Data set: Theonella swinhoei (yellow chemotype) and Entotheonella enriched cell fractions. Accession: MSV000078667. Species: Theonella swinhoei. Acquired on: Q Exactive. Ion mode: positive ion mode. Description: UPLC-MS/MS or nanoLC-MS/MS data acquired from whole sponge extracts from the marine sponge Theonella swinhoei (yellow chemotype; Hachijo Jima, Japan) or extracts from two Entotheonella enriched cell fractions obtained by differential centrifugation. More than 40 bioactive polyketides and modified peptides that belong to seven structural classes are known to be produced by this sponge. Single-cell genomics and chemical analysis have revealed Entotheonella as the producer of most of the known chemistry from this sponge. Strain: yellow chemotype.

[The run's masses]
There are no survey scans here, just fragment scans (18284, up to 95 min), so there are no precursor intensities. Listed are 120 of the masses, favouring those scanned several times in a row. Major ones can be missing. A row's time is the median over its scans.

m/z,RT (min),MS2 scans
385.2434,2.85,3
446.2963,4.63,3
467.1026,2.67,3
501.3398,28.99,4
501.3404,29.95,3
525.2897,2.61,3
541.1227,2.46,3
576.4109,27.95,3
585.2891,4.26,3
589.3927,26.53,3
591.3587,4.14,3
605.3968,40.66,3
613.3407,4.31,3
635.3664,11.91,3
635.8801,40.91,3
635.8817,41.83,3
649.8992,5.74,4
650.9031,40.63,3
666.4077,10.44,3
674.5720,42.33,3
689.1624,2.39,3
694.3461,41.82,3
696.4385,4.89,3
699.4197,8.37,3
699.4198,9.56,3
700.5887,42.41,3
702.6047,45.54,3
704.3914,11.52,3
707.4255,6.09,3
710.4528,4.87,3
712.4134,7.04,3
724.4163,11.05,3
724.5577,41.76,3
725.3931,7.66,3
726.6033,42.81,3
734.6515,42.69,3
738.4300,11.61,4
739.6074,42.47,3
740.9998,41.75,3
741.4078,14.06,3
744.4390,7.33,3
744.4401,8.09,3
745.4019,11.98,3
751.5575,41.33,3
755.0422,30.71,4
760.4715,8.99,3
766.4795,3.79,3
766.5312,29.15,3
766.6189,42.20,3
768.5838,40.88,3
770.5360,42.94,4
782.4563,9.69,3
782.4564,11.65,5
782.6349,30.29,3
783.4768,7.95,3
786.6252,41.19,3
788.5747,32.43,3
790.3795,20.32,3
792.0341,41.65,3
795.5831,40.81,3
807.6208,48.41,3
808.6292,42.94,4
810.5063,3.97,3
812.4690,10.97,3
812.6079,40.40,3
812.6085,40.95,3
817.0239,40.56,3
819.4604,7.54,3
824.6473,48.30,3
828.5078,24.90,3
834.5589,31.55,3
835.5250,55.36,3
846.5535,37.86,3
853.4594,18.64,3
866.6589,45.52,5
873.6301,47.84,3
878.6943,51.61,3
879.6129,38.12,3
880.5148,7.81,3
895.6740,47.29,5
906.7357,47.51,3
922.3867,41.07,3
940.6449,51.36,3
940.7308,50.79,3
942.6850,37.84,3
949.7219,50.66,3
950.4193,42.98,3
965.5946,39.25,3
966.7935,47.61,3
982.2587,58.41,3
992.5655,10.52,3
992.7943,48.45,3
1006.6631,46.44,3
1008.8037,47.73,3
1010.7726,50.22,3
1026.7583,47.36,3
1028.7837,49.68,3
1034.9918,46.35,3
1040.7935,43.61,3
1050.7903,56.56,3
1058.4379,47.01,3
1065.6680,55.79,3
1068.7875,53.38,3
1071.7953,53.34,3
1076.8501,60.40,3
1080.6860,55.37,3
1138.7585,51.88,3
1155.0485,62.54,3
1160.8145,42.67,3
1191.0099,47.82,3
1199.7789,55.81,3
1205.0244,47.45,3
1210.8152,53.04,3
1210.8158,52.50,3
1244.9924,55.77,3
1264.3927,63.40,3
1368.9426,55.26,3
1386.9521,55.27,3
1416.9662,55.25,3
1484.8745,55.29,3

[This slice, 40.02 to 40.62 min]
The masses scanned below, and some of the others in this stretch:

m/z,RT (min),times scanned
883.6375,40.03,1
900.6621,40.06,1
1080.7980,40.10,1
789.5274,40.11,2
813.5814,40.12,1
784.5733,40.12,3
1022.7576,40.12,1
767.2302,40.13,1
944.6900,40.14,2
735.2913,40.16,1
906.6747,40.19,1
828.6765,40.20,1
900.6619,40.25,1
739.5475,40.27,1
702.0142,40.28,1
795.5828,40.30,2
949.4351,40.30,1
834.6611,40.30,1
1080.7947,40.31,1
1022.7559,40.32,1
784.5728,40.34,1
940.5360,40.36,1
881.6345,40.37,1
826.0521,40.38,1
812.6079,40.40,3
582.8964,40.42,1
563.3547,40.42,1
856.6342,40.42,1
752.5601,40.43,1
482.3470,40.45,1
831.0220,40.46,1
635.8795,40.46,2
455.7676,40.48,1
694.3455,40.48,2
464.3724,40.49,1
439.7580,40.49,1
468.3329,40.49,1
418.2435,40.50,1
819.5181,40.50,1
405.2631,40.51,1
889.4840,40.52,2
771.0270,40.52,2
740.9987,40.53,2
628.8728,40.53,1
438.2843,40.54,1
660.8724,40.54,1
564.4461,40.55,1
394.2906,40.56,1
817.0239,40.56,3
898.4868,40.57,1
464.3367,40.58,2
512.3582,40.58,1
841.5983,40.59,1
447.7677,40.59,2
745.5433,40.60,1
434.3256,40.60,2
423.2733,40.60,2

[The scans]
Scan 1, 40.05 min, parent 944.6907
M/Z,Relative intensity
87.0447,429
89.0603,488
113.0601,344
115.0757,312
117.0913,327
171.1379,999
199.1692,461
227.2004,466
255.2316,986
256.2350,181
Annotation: Fragments with one fitting formula: 89.0603 C4H9O2+, 87.0447 C4H7O2+.

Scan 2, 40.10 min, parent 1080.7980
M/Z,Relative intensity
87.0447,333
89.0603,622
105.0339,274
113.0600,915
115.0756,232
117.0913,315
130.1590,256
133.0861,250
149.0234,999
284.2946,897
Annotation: Fragments with one fitting formula: 130.1590 C8H20N+, 89.0603 C4H9O2+, 87.0447 C4H7O2+.

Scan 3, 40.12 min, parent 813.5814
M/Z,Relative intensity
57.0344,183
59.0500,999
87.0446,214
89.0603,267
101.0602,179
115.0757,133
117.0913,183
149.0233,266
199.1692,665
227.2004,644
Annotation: Fragments with one fitting formula: 89.0603 C4H9O2+, 87.0446 C4H7O2+, 59.0500 C3H7O+, 57.0344 C3H5O+.

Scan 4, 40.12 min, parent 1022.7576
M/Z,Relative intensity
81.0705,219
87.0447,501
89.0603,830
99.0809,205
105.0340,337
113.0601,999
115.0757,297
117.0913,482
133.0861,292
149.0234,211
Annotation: Tentative composition C51H108NO18+. The call may need more than this one scan. (p = 0.58)

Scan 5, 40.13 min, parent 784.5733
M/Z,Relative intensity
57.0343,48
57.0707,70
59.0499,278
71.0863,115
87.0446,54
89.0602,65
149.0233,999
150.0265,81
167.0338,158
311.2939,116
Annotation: Fragments with one fitting formula: 89.0602 C4H9O2+, 87.0446 C4H7O2+, 71.0863 C5H11+, 59.0499 C3H7O+, 57.0707 C4H9+.

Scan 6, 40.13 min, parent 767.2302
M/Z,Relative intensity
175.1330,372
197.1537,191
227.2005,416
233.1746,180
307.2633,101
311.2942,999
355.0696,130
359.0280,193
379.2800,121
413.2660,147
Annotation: Tentative composition C40H40NaO14+. (p = 0.56)

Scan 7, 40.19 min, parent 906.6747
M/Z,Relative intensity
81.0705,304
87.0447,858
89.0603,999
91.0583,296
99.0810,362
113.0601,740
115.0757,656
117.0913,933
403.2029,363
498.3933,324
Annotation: Fragments with one fitting formula: 89.0603 C4H9O2+, 87.0447 C4H7O2+, 81.0705 C6H9+.

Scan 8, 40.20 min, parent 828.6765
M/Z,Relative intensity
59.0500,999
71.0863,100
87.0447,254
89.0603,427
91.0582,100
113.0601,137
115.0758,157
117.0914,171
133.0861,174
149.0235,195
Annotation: Fragments with one fitting formula: 89.0603 C4H9O2+, 87.0447 C4H7O2+, 71.0863 C5H11+, 59.0500 C3H7O+.

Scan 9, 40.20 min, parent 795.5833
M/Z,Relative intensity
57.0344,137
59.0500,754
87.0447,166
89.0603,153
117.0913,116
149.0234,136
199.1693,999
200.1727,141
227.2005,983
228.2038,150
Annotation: Tentative composition C42H83O13+. Another ion of the same compound would help confirm this. (p = 0.89)

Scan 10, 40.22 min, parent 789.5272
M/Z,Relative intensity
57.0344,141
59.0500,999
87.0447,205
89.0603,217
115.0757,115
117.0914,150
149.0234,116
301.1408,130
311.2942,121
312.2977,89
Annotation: Fragments with one fitting formula: 89.0603 C4H9O2+, 87.0447 C4H7O2+, 59.0500 C3H7O+, 57.0344 C3H5O+.

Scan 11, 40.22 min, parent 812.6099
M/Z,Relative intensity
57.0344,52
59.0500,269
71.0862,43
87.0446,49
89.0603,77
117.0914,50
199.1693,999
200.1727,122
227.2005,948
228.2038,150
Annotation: Assigned ions: 227.2005 C14H27O2+, 199.1693 C12H23O2+, 89.0603 C4H9O2+, 59.0500 C3H7O+. Likely CCCCCCCCCCCC(=O)OCCOCCOCCOCCOCCOCCOCCOCCOCCOCCOC(=O)CCCCCCCCC or a close isomer (C42H82O13, [M+NH4]+). (p = 0.73) Likely class: Glycerolipids.

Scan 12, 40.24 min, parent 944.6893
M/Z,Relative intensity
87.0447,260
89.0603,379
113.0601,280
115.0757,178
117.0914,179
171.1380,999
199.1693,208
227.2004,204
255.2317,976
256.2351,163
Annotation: Fragments with one fitting formula: 89.0603 C4H9O2+, 87.0447 C4H7O2+.

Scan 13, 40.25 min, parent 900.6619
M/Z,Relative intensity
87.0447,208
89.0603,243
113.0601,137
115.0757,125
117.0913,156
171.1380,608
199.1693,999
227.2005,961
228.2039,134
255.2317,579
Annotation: Likely formula C46H90O15 ([M+NH4]+, ion C46H94NO15+). (p = 0.93). Likely class: Glycerolipids.
Candidates for C46H90O15 [M+NH4]+, with the chance of each: CCCCCCCCCCCC(=O)OCCOCCOCCOCCOCCOCCOCCOCCOCCOCCOCCOCCOC(=O)CCCCCCCCC (48%); CCCCCCCCCCCCCC(=O)OCCOCCOCCOCCOCCOCCOCCOCCOCCOCCOCCOCCOC(=O)CCCCCCC (in silico) (8%); other (44%)

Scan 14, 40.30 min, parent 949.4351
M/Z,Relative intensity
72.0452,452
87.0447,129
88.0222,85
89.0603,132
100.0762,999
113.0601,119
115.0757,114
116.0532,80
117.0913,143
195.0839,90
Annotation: Fragments with one fitting formula: 89.0603 C4H9O2+, 87.0447 C4H7O2+, 72.0452 C3H6NO+.

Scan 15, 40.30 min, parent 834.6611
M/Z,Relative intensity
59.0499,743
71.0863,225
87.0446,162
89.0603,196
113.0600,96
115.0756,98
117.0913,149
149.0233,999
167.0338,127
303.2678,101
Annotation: Fragments with one fitting formula: 89.0603 C4H9O2+, 87.0446 C4H7O2+, 71.0863 C5H11+, 59.0499 C3H7O+.

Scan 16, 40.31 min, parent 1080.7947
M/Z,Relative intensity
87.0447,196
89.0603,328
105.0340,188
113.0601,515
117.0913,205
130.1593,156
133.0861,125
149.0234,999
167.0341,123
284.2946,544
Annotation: Tentative composition C54H114NO19+. The call may need more than this one scan. (p = 0.52)

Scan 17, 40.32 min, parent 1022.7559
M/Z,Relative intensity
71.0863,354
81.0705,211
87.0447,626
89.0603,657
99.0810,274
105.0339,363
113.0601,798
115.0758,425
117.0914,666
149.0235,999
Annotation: Tentative composition C51H108NO18+. The call may need more than this one scan. (p = 0.52)

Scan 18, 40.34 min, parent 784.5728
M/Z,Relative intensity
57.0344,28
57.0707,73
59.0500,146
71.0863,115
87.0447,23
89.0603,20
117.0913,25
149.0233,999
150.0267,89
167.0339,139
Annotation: Fragments with one fitting formula: 71.0863 C5H11+, 59.0500 C3H7O+, 57.0707 C4H9+.

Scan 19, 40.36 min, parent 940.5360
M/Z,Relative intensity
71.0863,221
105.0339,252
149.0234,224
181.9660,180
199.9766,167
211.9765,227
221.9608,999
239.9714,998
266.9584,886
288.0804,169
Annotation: Fragments with one fitting formula: 71.0863 C5H11+.

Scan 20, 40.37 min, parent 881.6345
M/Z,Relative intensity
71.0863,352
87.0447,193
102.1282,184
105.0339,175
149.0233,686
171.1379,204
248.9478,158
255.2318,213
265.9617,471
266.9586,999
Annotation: Fragments with one fitting formula: 102.1282 C6H16N+, 87.0447 C4H7O2+, 71.0863 C5H11+.

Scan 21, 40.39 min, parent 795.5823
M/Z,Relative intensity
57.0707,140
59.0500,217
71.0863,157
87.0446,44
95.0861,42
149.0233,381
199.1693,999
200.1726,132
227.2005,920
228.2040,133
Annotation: Fragments with one fitting formula: 71.0863 C5H11+, 59.0500 C3H7O+, 57.0707 C4H9+.

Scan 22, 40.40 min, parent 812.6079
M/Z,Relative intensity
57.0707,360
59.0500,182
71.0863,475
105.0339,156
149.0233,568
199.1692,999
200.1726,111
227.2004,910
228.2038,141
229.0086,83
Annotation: [M+NH4]+ of C42H82O13; a weak lead is CCCCCCCCCCCC(=O)OCCOCCOCCOCCOCCOCCOCCOCCOCCOCCOC(=O)CCCCCCCCC or something close to it. A better scan would help confirm this. (p = 0.66)

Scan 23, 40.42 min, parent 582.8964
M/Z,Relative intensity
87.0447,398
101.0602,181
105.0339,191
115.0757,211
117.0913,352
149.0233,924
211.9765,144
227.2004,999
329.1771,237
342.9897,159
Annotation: Fragments with one fitting formula: 87.0447 C4H7O2+.

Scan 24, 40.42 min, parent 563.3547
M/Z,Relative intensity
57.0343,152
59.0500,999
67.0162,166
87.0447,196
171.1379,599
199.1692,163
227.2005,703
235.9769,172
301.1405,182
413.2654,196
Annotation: Fragments with one fitting formula: 87.0447 C4H7O2+, 59.0500 C3H7O+, 57.0343 C3H5O+.

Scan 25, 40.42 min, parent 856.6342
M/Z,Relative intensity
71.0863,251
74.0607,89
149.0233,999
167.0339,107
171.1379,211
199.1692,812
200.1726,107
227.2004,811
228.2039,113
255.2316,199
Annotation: Fragments with one fitting formula: 74.0607 C3H8NO+, 71.0863 C5H11+.

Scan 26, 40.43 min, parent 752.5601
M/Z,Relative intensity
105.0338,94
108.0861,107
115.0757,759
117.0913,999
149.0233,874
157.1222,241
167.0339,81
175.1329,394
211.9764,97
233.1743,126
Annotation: Formula candidates: C43H79NO7P+, score 0.42.

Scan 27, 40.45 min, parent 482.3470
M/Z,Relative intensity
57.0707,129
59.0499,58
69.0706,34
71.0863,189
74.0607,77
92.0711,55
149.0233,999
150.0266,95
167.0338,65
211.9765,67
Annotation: Fragments with one fitting formula: 92.0711 C3H10NO2+, 74.0607 C3H8NO+, 71.0863 C5H11+, 59.0499 C3H7O+, 57.0707 C4H9+.

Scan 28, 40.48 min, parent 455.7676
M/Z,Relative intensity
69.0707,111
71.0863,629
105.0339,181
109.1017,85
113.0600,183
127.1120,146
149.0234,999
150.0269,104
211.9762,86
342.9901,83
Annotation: Fragments with one fitting formula: 71.0863 C5H11+, 69.0707 C5H9+.

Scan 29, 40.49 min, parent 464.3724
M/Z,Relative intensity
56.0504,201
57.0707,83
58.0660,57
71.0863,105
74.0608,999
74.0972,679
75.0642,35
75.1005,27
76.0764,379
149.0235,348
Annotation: Tentative composition C28H50NO4+. A better scan would help confirm this. (p = 0.76)

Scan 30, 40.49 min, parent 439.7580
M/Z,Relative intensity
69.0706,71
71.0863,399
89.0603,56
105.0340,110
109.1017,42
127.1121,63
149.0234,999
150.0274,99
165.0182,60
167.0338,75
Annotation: Fragments with one fitting formula: 89.0603 C4H9O2+, 71.0863 C5H11+, 69.0706 C5H9+.

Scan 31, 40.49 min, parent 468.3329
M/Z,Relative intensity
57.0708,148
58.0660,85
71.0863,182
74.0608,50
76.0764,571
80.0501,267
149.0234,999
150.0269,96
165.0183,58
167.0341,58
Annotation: Fragments with one fitting formula: 80.0501 C5H6N+, 76.0764 C3H10NO+, 71.0863 C5H11+, 58.0660 C3H8N+, 57.0708 C4H9+.

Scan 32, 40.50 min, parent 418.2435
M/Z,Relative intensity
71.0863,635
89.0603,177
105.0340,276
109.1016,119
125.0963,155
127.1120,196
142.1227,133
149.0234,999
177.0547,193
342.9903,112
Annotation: Fragments with one fitting formula: 89.0603 C4H9O2+, 71.0863 C5H11+.

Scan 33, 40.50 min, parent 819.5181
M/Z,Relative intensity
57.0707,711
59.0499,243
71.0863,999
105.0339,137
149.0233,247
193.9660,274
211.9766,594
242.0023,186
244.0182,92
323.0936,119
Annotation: Fragments with one fitting formula: 71.0863 C5H11+, 59.0499 C3H7O+, 57.0707 C4H9+.

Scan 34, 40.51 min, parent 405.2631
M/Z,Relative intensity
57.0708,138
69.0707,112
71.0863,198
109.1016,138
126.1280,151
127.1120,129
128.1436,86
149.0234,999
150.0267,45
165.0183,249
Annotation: Fragments: 165.0183 C8H5O4+, 109.1016 C8H13+, 71.0863 C5H11+. The ion is C24H37O5+. (p = 0.93) Likely class: Benzene and substituted derivatives.

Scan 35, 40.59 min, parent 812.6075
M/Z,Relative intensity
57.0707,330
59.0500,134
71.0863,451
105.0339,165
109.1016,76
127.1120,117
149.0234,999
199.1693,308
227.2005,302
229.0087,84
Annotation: Fragments with one fitting formula: 71.0863 C5H11+, 59.0500 C3H7O+, 57.0707 C4H9+.

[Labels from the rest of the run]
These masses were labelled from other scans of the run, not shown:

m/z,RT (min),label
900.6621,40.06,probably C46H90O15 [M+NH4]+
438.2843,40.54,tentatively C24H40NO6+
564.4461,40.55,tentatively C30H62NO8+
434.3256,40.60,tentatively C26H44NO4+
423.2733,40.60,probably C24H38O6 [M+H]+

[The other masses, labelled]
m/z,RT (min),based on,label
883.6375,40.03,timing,probably [M+H]+ of the molecule that gives 900.6621 (C46H90O15)
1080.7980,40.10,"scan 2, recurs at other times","unknown (perhaps background, or a peak's tail)"
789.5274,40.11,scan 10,unknown
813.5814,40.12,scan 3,unknown
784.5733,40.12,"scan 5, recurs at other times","unknown (perhaps background, or a peak's tail)"
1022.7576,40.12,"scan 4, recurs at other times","tentatively C51H108NO18+ (perhaps background, or a peak's tail)"
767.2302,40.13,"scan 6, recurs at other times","tentatively C40H40NaO14+ (perhaps background, or a peak's tail)"
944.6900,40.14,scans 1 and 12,unknown
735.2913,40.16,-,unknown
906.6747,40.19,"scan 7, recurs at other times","unknown (perhaps background, or a peak's tail)"
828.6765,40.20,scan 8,unknown
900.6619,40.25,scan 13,probably C46H90O15 [M+NH4]+
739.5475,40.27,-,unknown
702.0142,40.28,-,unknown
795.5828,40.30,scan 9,tentatively C42H83O13+
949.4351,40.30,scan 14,unknown
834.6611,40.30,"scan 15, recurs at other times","unknown (perhaps background, or a peak's tail)"
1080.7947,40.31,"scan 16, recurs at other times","tentatively C54H114NO19+ (perhaps background, or a peak's tail)"
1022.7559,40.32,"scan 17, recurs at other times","tentatively C51H108NO18+ (perhaps background, or a peak's tail)"
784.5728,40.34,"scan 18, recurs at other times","unknown (perhaps background, or a peak's tail)"
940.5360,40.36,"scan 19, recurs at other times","unknown (perhaps background, or a peak's tail)"
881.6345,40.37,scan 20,unknown
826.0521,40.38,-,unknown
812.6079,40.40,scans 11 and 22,"likely CCCCCCCCCCCC(=O)OCCOCCOCCOCCOCCOCCOCCOCCOCCOCCOC(=O)CCCCCCCCC or an isomer, C42H82O13 [M+NH4]+, usually a lab contaminant"
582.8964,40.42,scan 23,unknown
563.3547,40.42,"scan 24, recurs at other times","unknown (perhaps background, or a peak's tail)"
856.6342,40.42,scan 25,unknown
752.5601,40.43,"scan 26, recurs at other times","unknown (perhaps background, or a peak's tail)"
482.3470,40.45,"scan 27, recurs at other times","unknown (perhaps background, or a peak's tail)"
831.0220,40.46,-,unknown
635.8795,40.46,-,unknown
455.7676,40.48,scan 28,unknown
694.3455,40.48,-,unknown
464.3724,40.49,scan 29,tentatively C28H50NO4+
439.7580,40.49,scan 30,unknown
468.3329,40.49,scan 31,unknown
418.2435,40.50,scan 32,unknown
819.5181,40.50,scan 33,unknown
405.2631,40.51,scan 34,C24H37O5+
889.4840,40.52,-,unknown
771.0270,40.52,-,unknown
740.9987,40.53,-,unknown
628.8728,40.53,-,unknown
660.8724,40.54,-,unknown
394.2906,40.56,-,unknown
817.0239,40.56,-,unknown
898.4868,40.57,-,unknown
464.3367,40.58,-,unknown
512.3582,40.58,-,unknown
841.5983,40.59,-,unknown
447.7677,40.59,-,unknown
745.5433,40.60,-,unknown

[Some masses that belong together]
- At 40.06 min, 2 masses probably come from one molecule, C46H90O15: 900.6621 [M+NH4]+ and 883.6375 [M+H]+.